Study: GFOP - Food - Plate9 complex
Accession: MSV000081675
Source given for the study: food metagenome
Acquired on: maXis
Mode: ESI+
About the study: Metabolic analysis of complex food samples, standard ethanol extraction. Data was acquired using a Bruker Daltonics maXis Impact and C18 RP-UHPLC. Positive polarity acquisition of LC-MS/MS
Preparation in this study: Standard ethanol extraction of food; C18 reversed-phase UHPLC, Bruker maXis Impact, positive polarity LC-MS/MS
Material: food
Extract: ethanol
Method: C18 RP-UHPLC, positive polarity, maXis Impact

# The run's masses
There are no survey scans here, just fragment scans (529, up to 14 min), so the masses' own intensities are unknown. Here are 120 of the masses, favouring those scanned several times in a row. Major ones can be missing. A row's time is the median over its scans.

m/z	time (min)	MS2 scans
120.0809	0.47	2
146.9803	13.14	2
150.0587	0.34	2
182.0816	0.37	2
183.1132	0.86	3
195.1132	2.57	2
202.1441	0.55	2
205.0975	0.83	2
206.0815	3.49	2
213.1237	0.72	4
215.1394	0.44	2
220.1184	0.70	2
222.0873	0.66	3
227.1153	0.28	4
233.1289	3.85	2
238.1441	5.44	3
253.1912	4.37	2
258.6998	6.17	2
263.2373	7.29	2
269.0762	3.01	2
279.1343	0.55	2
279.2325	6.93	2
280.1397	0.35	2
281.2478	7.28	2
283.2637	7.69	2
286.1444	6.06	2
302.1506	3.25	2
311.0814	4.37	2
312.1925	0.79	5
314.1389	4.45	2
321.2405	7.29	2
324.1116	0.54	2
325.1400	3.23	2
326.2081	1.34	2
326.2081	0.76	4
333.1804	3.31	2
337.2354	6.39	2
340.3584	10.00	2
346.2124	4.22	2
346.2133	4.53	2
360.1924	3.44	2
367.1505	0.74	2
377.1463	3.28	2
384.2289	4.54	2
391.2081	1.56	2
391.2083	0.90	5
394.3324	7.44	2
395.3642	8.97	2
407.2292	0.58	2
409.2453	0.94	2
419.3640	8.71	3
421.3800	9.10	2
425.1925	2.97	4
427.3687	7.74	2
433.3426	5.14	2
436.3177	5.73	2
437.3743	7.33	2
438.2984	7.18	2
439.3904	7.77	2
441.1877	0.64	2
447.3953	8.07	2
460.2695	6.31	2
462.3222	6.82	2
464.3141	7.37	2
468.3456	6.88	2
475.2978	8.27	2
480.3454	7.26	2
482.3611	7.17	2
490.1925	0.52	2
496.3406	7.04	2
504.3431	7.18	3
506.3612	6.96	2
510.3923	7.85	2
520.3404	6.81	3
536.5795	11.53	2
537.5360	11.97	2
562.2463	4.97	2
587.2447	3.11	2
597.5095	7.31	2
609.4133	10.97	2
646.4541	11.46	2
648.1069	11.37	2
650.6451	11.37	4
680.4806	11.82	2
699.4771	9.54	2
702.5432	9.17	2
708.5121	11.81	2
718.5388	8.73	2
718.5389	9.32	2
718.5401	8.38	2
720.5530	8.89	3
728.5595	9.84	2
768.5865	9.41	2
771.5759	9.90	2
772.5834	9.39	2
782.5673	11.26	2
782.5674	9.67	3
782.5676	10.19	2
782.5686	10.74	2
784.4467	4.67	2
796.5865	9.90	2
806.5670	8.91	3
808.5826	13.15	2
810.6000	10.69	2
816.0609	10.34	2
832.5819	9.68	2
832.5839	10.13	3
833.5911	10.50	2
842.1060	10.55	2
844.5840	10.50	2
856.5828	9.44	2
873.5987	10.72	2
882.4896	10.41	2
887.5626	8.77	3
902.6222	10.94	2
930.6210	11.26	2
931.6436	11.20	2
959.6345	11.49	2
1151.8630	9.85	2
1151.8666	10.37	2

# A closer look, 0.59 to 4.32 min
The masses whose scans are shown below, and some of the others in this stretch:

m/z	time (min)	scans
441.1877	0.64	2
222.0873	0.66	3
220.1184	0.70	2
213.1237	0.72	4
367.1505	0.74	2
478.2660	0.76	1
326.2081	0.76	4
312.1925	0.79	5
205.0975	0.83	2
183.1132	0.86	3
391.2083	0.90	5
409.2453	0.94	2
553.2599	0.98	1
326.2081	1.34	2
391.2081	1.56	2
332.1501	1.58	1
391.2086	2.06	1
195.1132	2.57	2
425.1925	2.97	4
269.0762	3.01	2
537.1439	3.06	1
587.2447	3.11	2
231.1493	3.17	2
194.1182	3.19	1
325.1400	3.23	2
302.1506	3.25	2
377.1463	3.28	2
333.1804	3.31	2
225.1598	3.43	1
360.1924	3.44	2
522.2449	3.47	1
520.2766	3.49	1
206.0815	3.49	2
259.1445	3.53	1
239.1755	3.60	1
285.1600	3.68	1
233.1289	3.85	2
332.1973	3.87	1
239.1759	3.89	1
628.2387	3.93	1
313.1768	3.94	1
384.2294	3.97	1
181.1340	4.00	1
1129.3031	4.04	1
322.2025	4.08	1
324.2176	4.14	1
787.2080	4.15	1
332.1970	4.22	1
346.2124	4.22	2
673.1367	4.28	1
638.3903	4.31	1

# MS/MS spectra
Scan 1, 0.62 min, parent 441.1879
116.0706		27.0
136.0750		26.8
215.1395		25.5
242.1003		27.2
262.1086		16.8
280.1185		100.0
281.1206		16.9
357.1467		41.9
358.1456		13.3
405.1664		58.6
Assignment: C20H29N2O9+; most likely C20H28N2O9 as [M+H]+. No structure assigned.
Peaks:
405.1664: C20H25N2O7+ (loss of 2 H2O)
280.1185: C14H18NO5+
262.1086: C14H16NO4+
215.1395: C10H19N2O3+
136.0750: C8H10NO+
116.0706: C5H10NO2+
Ranked candidates for C20H28N2O9 [M+H]+:
O=C(CNC(Cc1ccc(O)cc1)C(=O)N1CCCC1C(=O)O)C(O)C(O)C(O)CO (in silico): 0.07
O=C(O)C1CCCN1C(=O)C(Cc1ccc(O)cc1)NCC1(O)OC(CO)C(O)C1O (in silico): 0.06
none of these: 0.87

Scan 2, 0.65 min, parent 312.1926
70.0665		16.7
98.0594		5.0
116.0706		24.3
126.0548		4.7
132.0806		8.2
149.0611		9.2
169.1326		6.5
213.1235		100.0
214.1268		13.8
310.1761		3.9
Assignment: [M+H]+ of C15H25N3O4: Val-pro-pro, CC(C)C(N)C(=O)N1CCCC1C(=O)N1CCCC1C(=O)O, or an isomer much like it.
Peaks:
213.1235: C10H17N2O3+ (loss of C5H9NO)
132.0806: C9H10N+
126.0548: C6H8NO2+
116.0706: C5H10NO2+
98.0594: C5H8NO+

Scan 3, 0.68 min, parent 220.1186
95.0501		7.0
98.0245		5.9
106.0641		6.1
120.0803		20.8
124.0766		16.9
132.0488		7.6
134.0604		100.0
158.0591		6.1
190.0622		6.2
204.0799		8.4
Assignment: C9H18NO5+; most likely C9H17NO5 as [M+H]+. No structure assigned.
Peaks:
134.0604: C8H8NO+
124.0766: C7H10NO+
120.0803: C8H10N+
98.0245: C4H4NO2+
95.0501: C6H7O+
Ranked candidates for C9H17NO5 [M+H]+:
pantothenic acid, CC(C)(CO)C(O)C(=O)NCCC(=O)O: 0.31
none of these: 0.69

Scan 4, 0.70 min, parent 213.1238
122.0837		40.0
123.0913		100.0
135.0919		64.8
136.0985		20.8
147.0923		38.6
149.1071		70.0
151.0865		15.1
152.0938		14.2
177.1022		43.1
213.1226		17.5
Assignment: Composition C10H17N2O3+; not identified further. Class: Diazines.
Peaks:
213.1226: C10H17N2O3+ (precursor)
177.1022: C10H13N2O+ (loss of 2 H2O)
152.0938: C8H12N2O+•
151.0865: C8H11N2O+ (loss of C2H6O2)
149.1071: C9H13N2+ (loss of CH2O2 + H2O)
147.0923: C9H11N2+
135.0919: C8H11N2+ (loss of C2H6O3)
123.0913: C7H11N2+ (loss of C3H6O3)
122.0837: C7H10N2+•

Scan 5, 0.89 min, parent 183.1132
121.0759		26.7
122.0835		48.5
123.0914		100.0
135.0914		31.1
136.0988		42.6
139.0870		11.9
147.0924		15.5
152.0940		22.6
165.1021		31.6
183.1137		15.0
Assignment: C9H15N2O2+; most likely C9H14N2O2 as [M+H]+. No structure assigned.
Peaks:
183.1137: C9H15N2O2+ (precursor)
165.1021: C9H13N2O+ (loss of H2O)
152.0940: C8H12N2O+•
147.0924: C9H11N2+ (loss of 2 H2O)
139.0870: C7H11N2O+ (loss of C2H4O)
136.0988: C8H12N2+•
135.0914: C8H11N2+ (loss of CH4O2)
123.0914: C7H11N2+ (loss of C2H4O2)
122.0835: C7H10N2+•
121.0759: C7H9N2+ (loss of C2H6O2)
Ranked candidates for C9H14N2O2 [M+H]+:
Cc1cnc(C)c(CC(O)CO)n1 (in silico): 0.06
Cc1cnc(CC(O)CO)c(C)n1 (in silico): 0.04
3-(5,6-dimethylpyrazin-2-yl)propane-1,2-diol, Cc1ncc(CC(O)CO)nc1C (in silico): 0.04
none of these: 0.86

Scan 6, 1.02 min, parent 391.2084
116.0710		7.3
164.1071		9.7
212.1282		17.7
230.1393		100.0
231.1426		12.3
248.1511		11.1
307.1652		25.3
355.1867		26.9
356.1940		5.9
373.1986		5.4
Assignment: C17H31N2O8+; most likely C17H30N2O8 as [M+H]+. No structure assigned. Class: Carboxylic acids and derivatives.
Peaks:
373.1986: C17H29N2O7+ (loss of H2O)
355.1867: C17H27N2O6+ (loss of 2 H2O)
307.1652: C16H23N2O4+
230.1393: C11H20NO4+
212.1282: C11H18NO3+
164.1071: C10H14NO+
116.0710: C5H10NO2+
Ranked candidates for C17H30N2O8 [M+H]+:
CC(C)CC(NCC(=O)C(O)C(O)C(O)CO)C(=O)N1CCCC1C(=O)O (in silico): 0.17
CCC(C)C(NCC(=O)C(O)C(O)C(O)CO)C(=O)N1CCCC1C(=O)O (in silico): 0.03
none of these: 0.80

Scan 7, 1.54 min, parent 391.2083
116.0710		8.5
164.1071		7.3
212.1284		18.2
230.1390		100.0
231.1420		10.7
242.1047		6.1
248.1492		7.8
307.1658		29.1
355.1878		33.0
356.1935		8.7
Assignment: C17H31N2O8+; most likely C17H30N2O8 as [M+H]+. No structure assigned. Class: Carboxylic acids and derivatives.
Peaks:
355.1878: C17H27N2O6+ (loss of 2 H2O)
307.1658: C16H23N2O4+
248.1492: C11H22NO5+
230.1390: C11H20NO4+
212.1284: C11H18NO3+
164.1071: C10H14NO+
116.0710: C5H10NO2+
Ranked candidates for C17H30N2O8 [M+H]+:
CC(C)CC(NCC(=O)C(O)C(O)C(O)CO)C(=O)N1CCCC1C(=O)O (in silico): 0.17
CCC(C)C(NCC(=O)C(O)C(O)C(O)CO)C(=O)N1CCCC1C(=O)O (in silico): 0.03
none of these: 0.80

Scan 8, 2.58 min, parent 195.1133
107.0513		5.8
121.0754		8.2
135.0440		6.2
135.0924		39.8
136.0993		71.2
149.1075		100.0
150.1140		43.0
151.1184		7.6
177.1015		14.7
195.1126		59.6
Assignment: C10H15N2O2+; most likely C10H14N2O2 as [M+H]+. No structure assigned. Class: Diazines.
Peaks:
195.1126: C10H15N2O2+ (precursor)
177.1015: C10H13N2O+ (loss of H2O)
149.1075: C9H13N2+ (loss of CH2O2)
136.0993: C8H12N2+•
135.0924: C8H11N2+ (loss of C2H4O2)
135.0440: C8H7O2+ (loss of C2H8N2)
121.0754: C7H9N2+ (loss of C3H6O2)

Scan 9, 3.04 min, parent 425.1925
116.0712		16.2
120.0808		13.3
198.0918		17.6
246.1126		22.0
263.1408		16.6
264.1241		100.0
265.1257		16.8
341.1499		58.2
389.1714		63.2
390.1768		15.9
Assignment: C20H29N2O8+; most likely C20H28N2O8 as [M+H]+. No structure assigned. Class: Carboxylic acids and derivatives.
Peaks:
389.1714: C20H25N2O6+ (loss of 2 H2O)
341.1499: C19H21N2O4+
264.1241: C14H18NO4+
246.1126: C14H16NO3+
198.0918: C13H12NO+
120.0808: C8H10N+
116.0712: C5H10NO2+
Ranked candidates for C20H28N2O8 [M+H]+:
O=C(CNC(Cc1ccccc1)C(=O)N1CCCC1C(=O)O)C(O)C(O)C(O)CO (in silico): 0.19
O=C(O)C1CCCN1C(=O)C(Cc1ccccc1)NCC1(O)OC(CO)C(O)C1O (in silico): 0.04
none of these: 0.77

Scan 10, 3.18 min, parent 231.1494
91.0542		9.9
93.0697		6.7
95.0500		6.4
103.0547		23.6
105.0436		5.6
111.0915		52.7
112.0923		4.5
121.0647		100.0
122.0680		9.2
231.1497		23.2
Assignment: Composition C14H19N2O+; not identified further.
Peaks:
231.1497: C14H19N2O+ (precursor)
121.0647: C8H9O+
111.0915: C6H11N2+
103.0547: C8H7+
95.0500: C6H7O+
93.0697: C7H9+
91.0542: C7H7+

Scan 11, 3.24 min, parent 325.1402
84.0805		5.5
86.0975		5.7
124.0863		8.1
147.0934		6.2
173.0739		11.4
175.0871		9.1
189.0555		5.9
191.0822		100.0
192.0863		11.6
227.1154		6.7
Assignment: [M+H]+ of C15H20N2O6, probably Quinoxalinedione + 2Methyl +, Cc1cc2[nH]c(=O)c(=O)n(CC(O)C(O)C(O)CO)c2cc1C. Class: Diazanaphthalenes.
Peaks:
191.0822: C10H11N2O2+ from *n1c(=O)c(=O)[nH]c2cc(C)c(C)cc21
189.0555: C11H9O3+
175.0871: C10H11N2O+
86.0975: C5H12N+
84.0805: C5H10N+
Ranked candidates for C15H20N2O6 [M+H]+:
Quinoxalinedione + 2Methyl +, Cc1cc2[nH]c(=O)c(=O)n(CC(O)C(O)C(O)CO)c2cc1C: 0.77
Cc1cc2[nH]c(=O)c(=O)[nH]c2c(CC(O)C(O)C(O)CO)c1C: 0.05
none of these: 0.18

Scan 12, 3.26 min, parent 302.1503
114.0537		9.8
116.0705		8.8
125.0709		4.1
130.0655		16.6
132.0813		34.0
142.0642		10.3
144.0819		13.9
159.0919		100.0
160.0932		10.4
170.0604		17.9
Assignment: Level 3: C16H19N3O3 | [M+H]+ | trp-pro or isomer | NC(Cc1c[nH]c2ccccc12)C(=O)N1CCCC1C(=O)O. Compound class: Organic acids and derivatives > Carboxylic acids and derivatives.
Peaks:
170.0604: C11H8NO+
159.0919: C10H11N2+
144.0819: C10H10N+
132.0813: C9H10N+

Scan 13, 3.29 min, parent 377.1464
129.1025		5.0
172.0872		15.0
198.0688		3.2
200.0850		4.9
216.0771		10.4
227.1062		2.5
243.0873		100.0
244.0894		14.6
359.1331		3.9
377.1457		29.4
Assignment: Formula C17H20N4O6, ion [M+H]+. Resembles Riboflavin (Cc1cc2nc3c(O)nc(=O)nc-3n(CC(O)C(O)C(O)CO)c2cc1C) but not peak for peak; possibly an isomer. (Organoheterocyclic compounds / Pteridines and derivatives).
Peaks:
377.1457: C17H21N4O6+ (precursor)
172.0872: C10H10N3+

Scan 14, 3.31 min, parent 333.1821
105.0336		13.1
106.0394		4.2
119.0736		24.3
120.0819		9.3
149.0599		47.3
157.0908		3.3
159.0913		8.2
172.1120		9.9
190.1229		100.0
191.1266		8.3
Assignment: C18H25N2O4+; most likely C18H24N2O4 as [M+H]+. No structure assigned.
Peaks:
190.1229: C12H16NO+
172.1120: C12H14N+
159.0913: C10H11N2+
149.0599: C9H9O2+
120.0819: C8H10N+
119.0736: C8H9N+•
105.0336: C7H5O+

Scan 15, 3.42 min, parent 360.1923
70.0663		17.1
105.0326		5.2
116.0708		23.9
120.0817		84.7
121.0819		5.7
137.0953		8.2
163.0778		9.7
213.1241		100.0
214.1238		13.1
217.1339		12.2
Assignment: Likely Phe-Pro-Pro, NC(Cc1ccccc1)C(=O)N1CCCC1C(=O)N1CCCC1C(=O)O or a close isomer (C19H25N3O4, [M+H]+).
Peaks:
217.1339: C13H17N2O+
214.1238: C14H16NO+
213.1241: C10H17N2O3+
120.0817: C8H10N+
116.0708: C5H10NO2+

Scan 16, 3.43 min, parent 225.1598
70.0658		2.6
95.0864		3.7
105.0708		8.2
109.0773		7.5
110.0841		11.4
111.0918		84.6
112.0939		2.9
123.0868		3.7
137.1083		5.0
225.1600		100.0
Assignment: Composition C12H21N2O2+; not identified further.
Peaks:
225.1600: C12H21N2O2+ (precursor)
137.1083: C8H13N2+ (loss of C4H8O2)
111.0918: C6H11N2+
105.0708: C8H9+
95.0864: C7H11+

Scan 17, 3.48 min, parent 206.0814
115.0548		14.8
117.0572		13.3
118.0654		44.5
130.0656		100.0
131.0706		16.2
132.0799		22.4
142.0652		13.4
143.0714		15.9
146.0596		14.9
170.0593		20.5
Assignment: C11H11NO3, seen as [M+H]+. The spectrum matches Indolelactic acid, O=C(O)C(O)Cc1c[nH]c2ccccc12 (MSI level 2).
Peaks:
170.0593: C11H8NO+ (loss of 2 H2O)
146.0596: C9H8NO+ (loss of C2H4O2)
142.0652: C10H8N+ (loss of CH2O2 + H2O)
130.0656: C9H8N+ indolylmethyl (quinolinium)
118.0654: C8H8N+ from *c1c[nH]c2ccccc12
117.0572: C8H7N+•
115.0548: C9H7+ (loss of C2H5NO3)

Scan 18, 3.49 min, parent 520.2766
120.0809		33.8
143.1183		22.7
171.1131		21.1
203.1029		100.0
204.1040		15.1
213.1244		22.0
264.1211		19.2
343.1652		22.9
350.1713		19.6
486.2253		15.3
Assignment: C25H38N5O7+; most likely C25H37N5O7 as [M+H]+. No structure assigned. Class: Polypeptides.
Peaks:
350.1713: C17H24N3O5+
343.1652: C19H23N2O4+
213.1244: C10H17N2O3+
203.1029: C8H15N2O4+
171.1131: C8H15N2O2+
143.1183: C7H15N2O+
120.0809: C8H10N+

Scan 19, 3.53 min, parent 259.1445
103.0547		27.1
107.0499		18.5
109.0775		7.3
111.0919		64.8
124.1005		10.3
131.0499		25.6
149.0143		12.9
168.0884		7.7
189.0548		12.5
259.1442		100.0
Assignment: C15H19N2O2+; most likely C15H18N2O2 as [M+H]+. No structure assigned.
Peaks:
259.1442: C15H19N2O2+ (precursor)
131.0499: C9H7O+
111.0919: C6H11N2+
107.0499: C7H7O+
103.0547: C8H7+
Ranked candidates for C15H18N2O2 [M+H]+:
3-phenyl-2-(2,4,5-trimethylimidazol-1-yl)propanoic acid, Cc1nc(C)n(C(Cc2ccccc2)C(=O)O)c1C: 0.49
none of these: 0.51

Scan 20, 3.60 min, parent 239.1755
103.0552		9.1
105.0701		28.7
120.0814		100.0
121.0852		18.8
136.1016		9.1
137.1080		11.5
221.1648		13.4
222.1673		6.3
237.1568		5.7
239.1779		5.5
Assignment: C13H23N2O2+; most likely C13H22N2O2 as [M+H]+. No structure assigned.
Peaks:
239.1779: C13H23N2O2+ (precursor)
221.1648: C13H21N2O+ (loss of H2O)
137.1080: C8H13N2+
120.0814: C8H10N+
105.0701: C8H9+
103.0552: C8H7+

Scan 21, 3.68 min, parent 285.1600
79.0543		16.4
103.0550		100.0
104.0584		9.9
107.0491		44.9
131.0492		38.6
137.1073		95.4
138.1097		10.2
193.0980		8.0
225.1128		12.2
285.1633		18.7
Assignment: Composition C17H21N2O2+; not identified further.
Peaks:
285.1633: C17H21N2O2+ (precursor)
193.0980: C10H13N2O2+ (loss of C7H8)
137.1073: C8H13N2+
131.0492: C9H7O+
107.0491: C7H7O+
103.0550: C8H7+
79.0543: C6H7+

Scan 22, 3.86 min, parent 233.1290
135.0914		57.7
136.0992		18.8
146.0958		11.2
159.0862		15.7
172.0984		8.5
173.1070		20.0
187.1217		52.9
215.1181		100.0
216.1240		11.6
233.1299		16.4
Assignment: Ion formula probably C13H17N2O2+. The call may need more than this one scan.
Peaks:
233.1299: C13H17N2O2+ (precursor)
215.1181: C13H15N2O+ (loss of H2O)
173.1070: C11H13N2+ (loss of C2H4O2)
146.0958: C10H12N+ (loss of C3H5NO2)
136.0992: C8H12N2+•
135.0914: C8H11N2+ (loss of C5H6O2)
Ranked candidates for C13H16N2O2 [M+H]+:
Cc1nc(C)c(Cc2ccc(CO)o2)nc1C (in silico): 0.09
1-(furan-2-yl)-2-(3,5,6-trimethylpyrazin-2-yl)ethanol, Cc1nc(C)c(CC(O)c2ccco2)nc1C: 0.03
none of these: 0.88

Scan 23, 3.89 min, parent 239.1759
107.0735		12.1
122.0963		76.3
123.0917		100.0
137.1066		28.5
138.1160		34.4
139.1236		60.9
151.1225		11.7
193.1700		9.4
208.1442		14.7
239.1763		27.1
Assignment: C13H23N2O2+; most likely C13H22N2O2 as [M+H]+. No structure assigned. Class: Carboxylic acids and derivatives.
Peaks:
239.1763: C13H23N2O2+ (precursor)
193.1700: C12H21N2+ (loss of CH2O2)
151.1225: C9H15N2+ (loss of C4H8O2)
139.1236: C8H15N2+
137.1066: C8H13N2+
123.0917: C7H11N2+
122.0963: C8H12N+
107.0735: C7H9N+•

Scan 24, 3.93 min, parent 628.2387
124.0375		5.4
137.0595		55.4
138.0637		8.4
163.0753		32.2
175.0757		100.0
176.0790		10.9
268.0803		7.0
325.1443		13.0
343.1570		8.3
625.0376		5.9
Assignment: Composition C32H38NO12+; not identified further.
Peaks:
325.1443: C20H21O4+
175.0757: C11H11O2+
163.0753: C10H11O2+
137.0595: C8H9O2+

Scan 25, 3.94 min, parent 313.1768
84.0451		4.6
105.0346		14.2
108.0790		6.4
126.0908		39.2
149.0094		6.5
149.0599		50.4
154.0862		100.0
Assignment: C15H25N2O5+; most likely C15H24N2O5 as [M+H]+. No structure assigned. Class: Carboxylic acids and derivatives.
Peaks:
154.0862: C8H12NO2+
149.0599: C9H9O2+
126.0908: C7H12NO+
84.0451: C4H6NO+

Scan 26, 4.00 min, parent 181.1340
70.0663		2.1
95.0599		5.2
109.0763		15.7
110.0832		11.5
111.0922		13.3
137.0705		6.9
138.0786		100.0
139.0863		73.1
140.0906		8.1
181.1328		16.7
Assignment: C10H17N2O+; most likely C10H16N2O as [M+H]+. No structure assigned. Class: Diazines.
Peaks:
181.1328: C10H17N2O+ (precursor)
139.0863: C7H11N2O+ (loss of C3H6)
138.0786: C7H10N2O+•
137.0705: C7H9N2O+ (loss of C3H8)
111.0922: C6H11N2+ (loss of C4H6O)
109.0763: C6H9N2+ (loss of C4H8O)
95.0599: C5H7N2+ (loss of C5H10O)
Ranked candidates for C10H16N2O [M+H]+:
5,6-dimethyl-3-(2-methylpropyl)-1H-pyrazin-2-one, Cc1nc(CC(C)C)c(=O)[nH]c1C: 0.09
1,6-dimethyl-3-(2-methylpropyl)pyrazin-2-one, Cc1cnc(CC(C)C)c(=O)n1C: 0.05
none of these: 0.86

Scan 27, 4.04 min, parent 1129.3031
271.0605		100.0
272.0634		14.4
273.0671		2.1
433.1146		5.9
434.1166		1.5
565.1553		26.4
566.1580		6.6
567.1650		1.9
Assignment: Composition C52H57O28+; not identified further.
Peaks:
433.1146: C21H21O10+
271.0605: C15H11O5+
Ranked candidates for C26H28O14 [2M+H]+:
Apiin, O=c1cc(-c2ccc(O)cc2)oc2cc(OC3OC(CO)C(O)C(O)C3OC3OCC(O)(CO)C3O)cc(O)c12: 0.17
none of these: 0.83

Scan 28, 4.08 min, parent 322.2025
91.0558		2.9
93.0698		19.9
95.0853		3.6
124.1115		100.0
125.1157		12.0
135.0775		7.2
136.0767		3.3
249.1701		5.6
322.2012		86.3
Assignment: C18H28NO4+; most likely C18H27NO4 as [M+H]+. No structure assigned.
Peaks:
322.2012: C18H28NO4+ (precursor)
124.1115: C8H14N+
93.0698: C7H9+

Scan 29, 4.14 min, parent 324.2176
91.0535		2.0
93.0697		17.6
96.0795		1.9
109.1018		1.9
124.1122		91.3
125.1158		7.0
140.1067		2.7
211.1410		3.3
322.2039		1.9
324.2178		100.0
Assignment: C18H30NO4+; most likely C18H29NO4 as [M+H]+. No structure assigned.
Peaks:
324.2178: C18H30NO4+ (precursor)
124.1122: C8H14N+
93.0697: C7H9+
Ranked candidates for C18H29NO4 [M+H]+:
CN1C2CCC1CC(OC(=O)C1C(O)C(O)C3CC1C3(C)C)C2: 0.24
none of these: 0.76

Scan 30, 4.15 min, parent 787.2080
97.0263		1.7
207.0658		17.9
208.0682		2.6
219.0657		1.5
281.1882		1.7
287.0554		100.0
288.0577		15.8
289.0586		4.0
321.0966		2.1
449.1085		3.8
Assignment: Composition C37H39O19+; not identified further. Class: Flavonoids.
Peaks:
287.0554: C15H11O6+
207.0658: C11H11O4+
Ranked candidates for C37H38O19 [M+H]+:
COc1cc(C=CC(=O)OCC2(O)COC(OC3C(Oc4cc(O)c5c(=O)cc(-c6ccc(O)c(O)c6)oc5c4)OC(CO)C(O)C3O)C2O)cc(OC)c1O: 0.21
none of these: 0.79

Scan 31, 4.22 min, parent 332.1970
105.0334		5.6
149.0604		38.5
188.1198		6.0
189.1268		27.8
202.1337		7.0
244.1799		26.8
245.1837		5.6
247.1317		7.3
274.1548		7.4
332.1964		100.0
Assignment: No annotation.

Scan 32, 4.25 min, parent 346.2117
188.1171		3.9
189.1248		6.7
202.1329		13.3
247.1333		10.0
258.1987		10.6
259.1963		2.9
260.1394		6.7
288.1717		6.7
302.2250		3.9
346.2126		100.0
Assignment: Unassigned.

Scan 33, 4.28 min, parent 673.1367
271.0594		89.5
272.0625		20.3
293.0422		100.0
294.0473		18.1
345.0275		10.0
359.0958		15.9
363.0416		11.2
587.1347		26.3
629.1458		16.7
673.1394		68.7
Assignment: Tentatively Malonylapiin, O=C(O)CC(=O)OCC1OC(Oc2cc(O)c3c(=O)cc(-c4ccc(O)cc4)oc3c2)C(OC2OCC(O)(CO)C2O)C(O)C1O or a related isomer (C29H30O17, [M+Na]+). Class: Flavonoids.
Peaks:
673.1394: C29H30NaO17+ (precursor)
629.1458: C28H30NaO15+ (loss of CO2)
359.0958: C13H20NaO10+
293.0422: C15H10NaO5+
271.0594: C15H11O5+
Ranked candidates for C29H30O17 [M+Na]+:
Malonylapiin, O=C(O)CC(=O)OCC1OC(Oc2cc(O)c3c(=O)cc(-c4ccc(O)cc4)oc3c2)C(OC2OCC(O)(CO)C2O)C(O)C1O: 0.11
none of these: 0.89

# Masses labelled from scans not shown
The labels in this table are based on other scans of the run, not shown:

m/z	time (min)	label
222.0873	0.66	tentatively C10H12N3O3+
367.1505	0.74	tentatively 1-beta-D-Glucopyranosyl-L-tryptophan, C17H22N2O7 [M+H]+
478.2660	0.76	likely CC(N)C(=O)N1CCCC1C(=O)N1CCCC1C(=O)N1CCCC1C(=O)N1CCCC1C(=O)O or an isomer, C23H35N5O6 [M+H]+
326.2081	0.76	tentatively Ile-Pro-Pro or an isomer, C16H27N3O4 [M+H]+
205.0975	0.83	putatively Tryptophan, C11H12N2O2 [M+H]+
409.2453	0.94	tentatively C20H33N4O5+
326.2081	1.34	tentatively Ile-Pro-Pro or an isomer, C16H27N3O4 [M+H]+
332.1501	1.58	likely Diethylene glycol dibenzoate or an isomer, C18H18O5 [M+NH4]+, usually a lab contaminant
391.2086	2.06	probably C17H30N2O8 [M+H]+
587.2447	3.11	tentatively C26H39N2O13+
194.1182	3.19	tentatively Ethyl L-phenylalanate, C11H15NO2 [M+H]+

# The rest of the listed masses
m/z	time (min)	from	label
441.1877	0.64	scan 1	probably C20H28N2O9 [M+H]+
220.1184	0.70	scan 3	probably C9H17NO5 [M+H]+
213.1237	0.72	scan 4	C10H17N2O3+
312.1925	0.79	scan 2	Val-pro-pro or an isomer, C15H25N3O4 [M+H]+
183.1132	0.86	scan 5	probably C9H14N2O2 [M+H]+
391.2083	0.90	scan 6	probably C17H30N2O8 [M+H]+
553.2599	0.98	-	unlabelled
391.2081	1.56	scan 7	probably C17H30N2O8 [M+H]+
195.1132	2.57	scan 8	probably C10H14N2O2 [M+H]+
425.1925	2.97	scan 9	probably C20H28N2O8 [M+H]+
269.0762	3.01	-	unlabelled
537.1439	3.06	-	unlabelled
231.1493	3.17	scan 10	C14H19N2O+
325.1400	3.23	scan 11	likely Quinoxalinedione + 2Methyl +, C15H20N2O6 [M+H]+
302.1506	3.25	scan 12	tentatively trp-pro or an isomer, C16H19N3O3 [M+H]+
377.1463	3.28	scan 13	tentatively Riboflavin or an isomer, C17H20N4O6 [M+H]+
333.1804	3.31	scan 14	probably C18H24N2O4 [M+H]+
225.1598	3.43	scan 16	C12H21N2O2+
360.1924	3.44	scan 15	likely Phe-Pro-Pro or an isomer, C19H25N3O4 [M+H]+
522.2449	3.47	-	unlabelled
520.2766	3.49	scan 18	probably C25H37N5O7 [M+H]+
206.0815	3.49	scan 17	putatively Indolelactic acid, C11H11NO3 [M+H]+
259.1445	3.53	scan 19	probably C15H18N2O2 [M+H]+
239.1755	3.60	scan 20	probably C13H22N2O2 [M+H]+
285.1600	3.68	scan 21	C17H21N2O2+
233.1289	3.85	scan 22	tentatively C13H17N2O2+
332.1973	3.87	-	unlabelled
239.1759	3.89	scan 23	probably C13H22N2O2 [M+H]+
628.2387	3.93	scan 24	C32H38NO12+
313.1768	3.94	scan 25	probably C15H24N2O5 [M+H]+
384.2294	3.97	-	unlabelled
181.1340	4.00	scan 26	probably C10H16N2O [M+H]+
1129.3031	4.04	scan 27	C52H57O28+
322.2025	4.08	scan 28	probably C18H27NO4 [M+H]+
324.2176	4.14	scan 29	probably C18H29NO4 [M+H]+
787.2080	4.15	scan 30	C37H39O19+
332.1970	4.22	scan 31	unlabelled
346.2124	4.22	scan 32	unlabelled
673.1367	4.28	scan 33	tentatively Malonylapiin or an isomer, C29H30O17 [M+Na]+
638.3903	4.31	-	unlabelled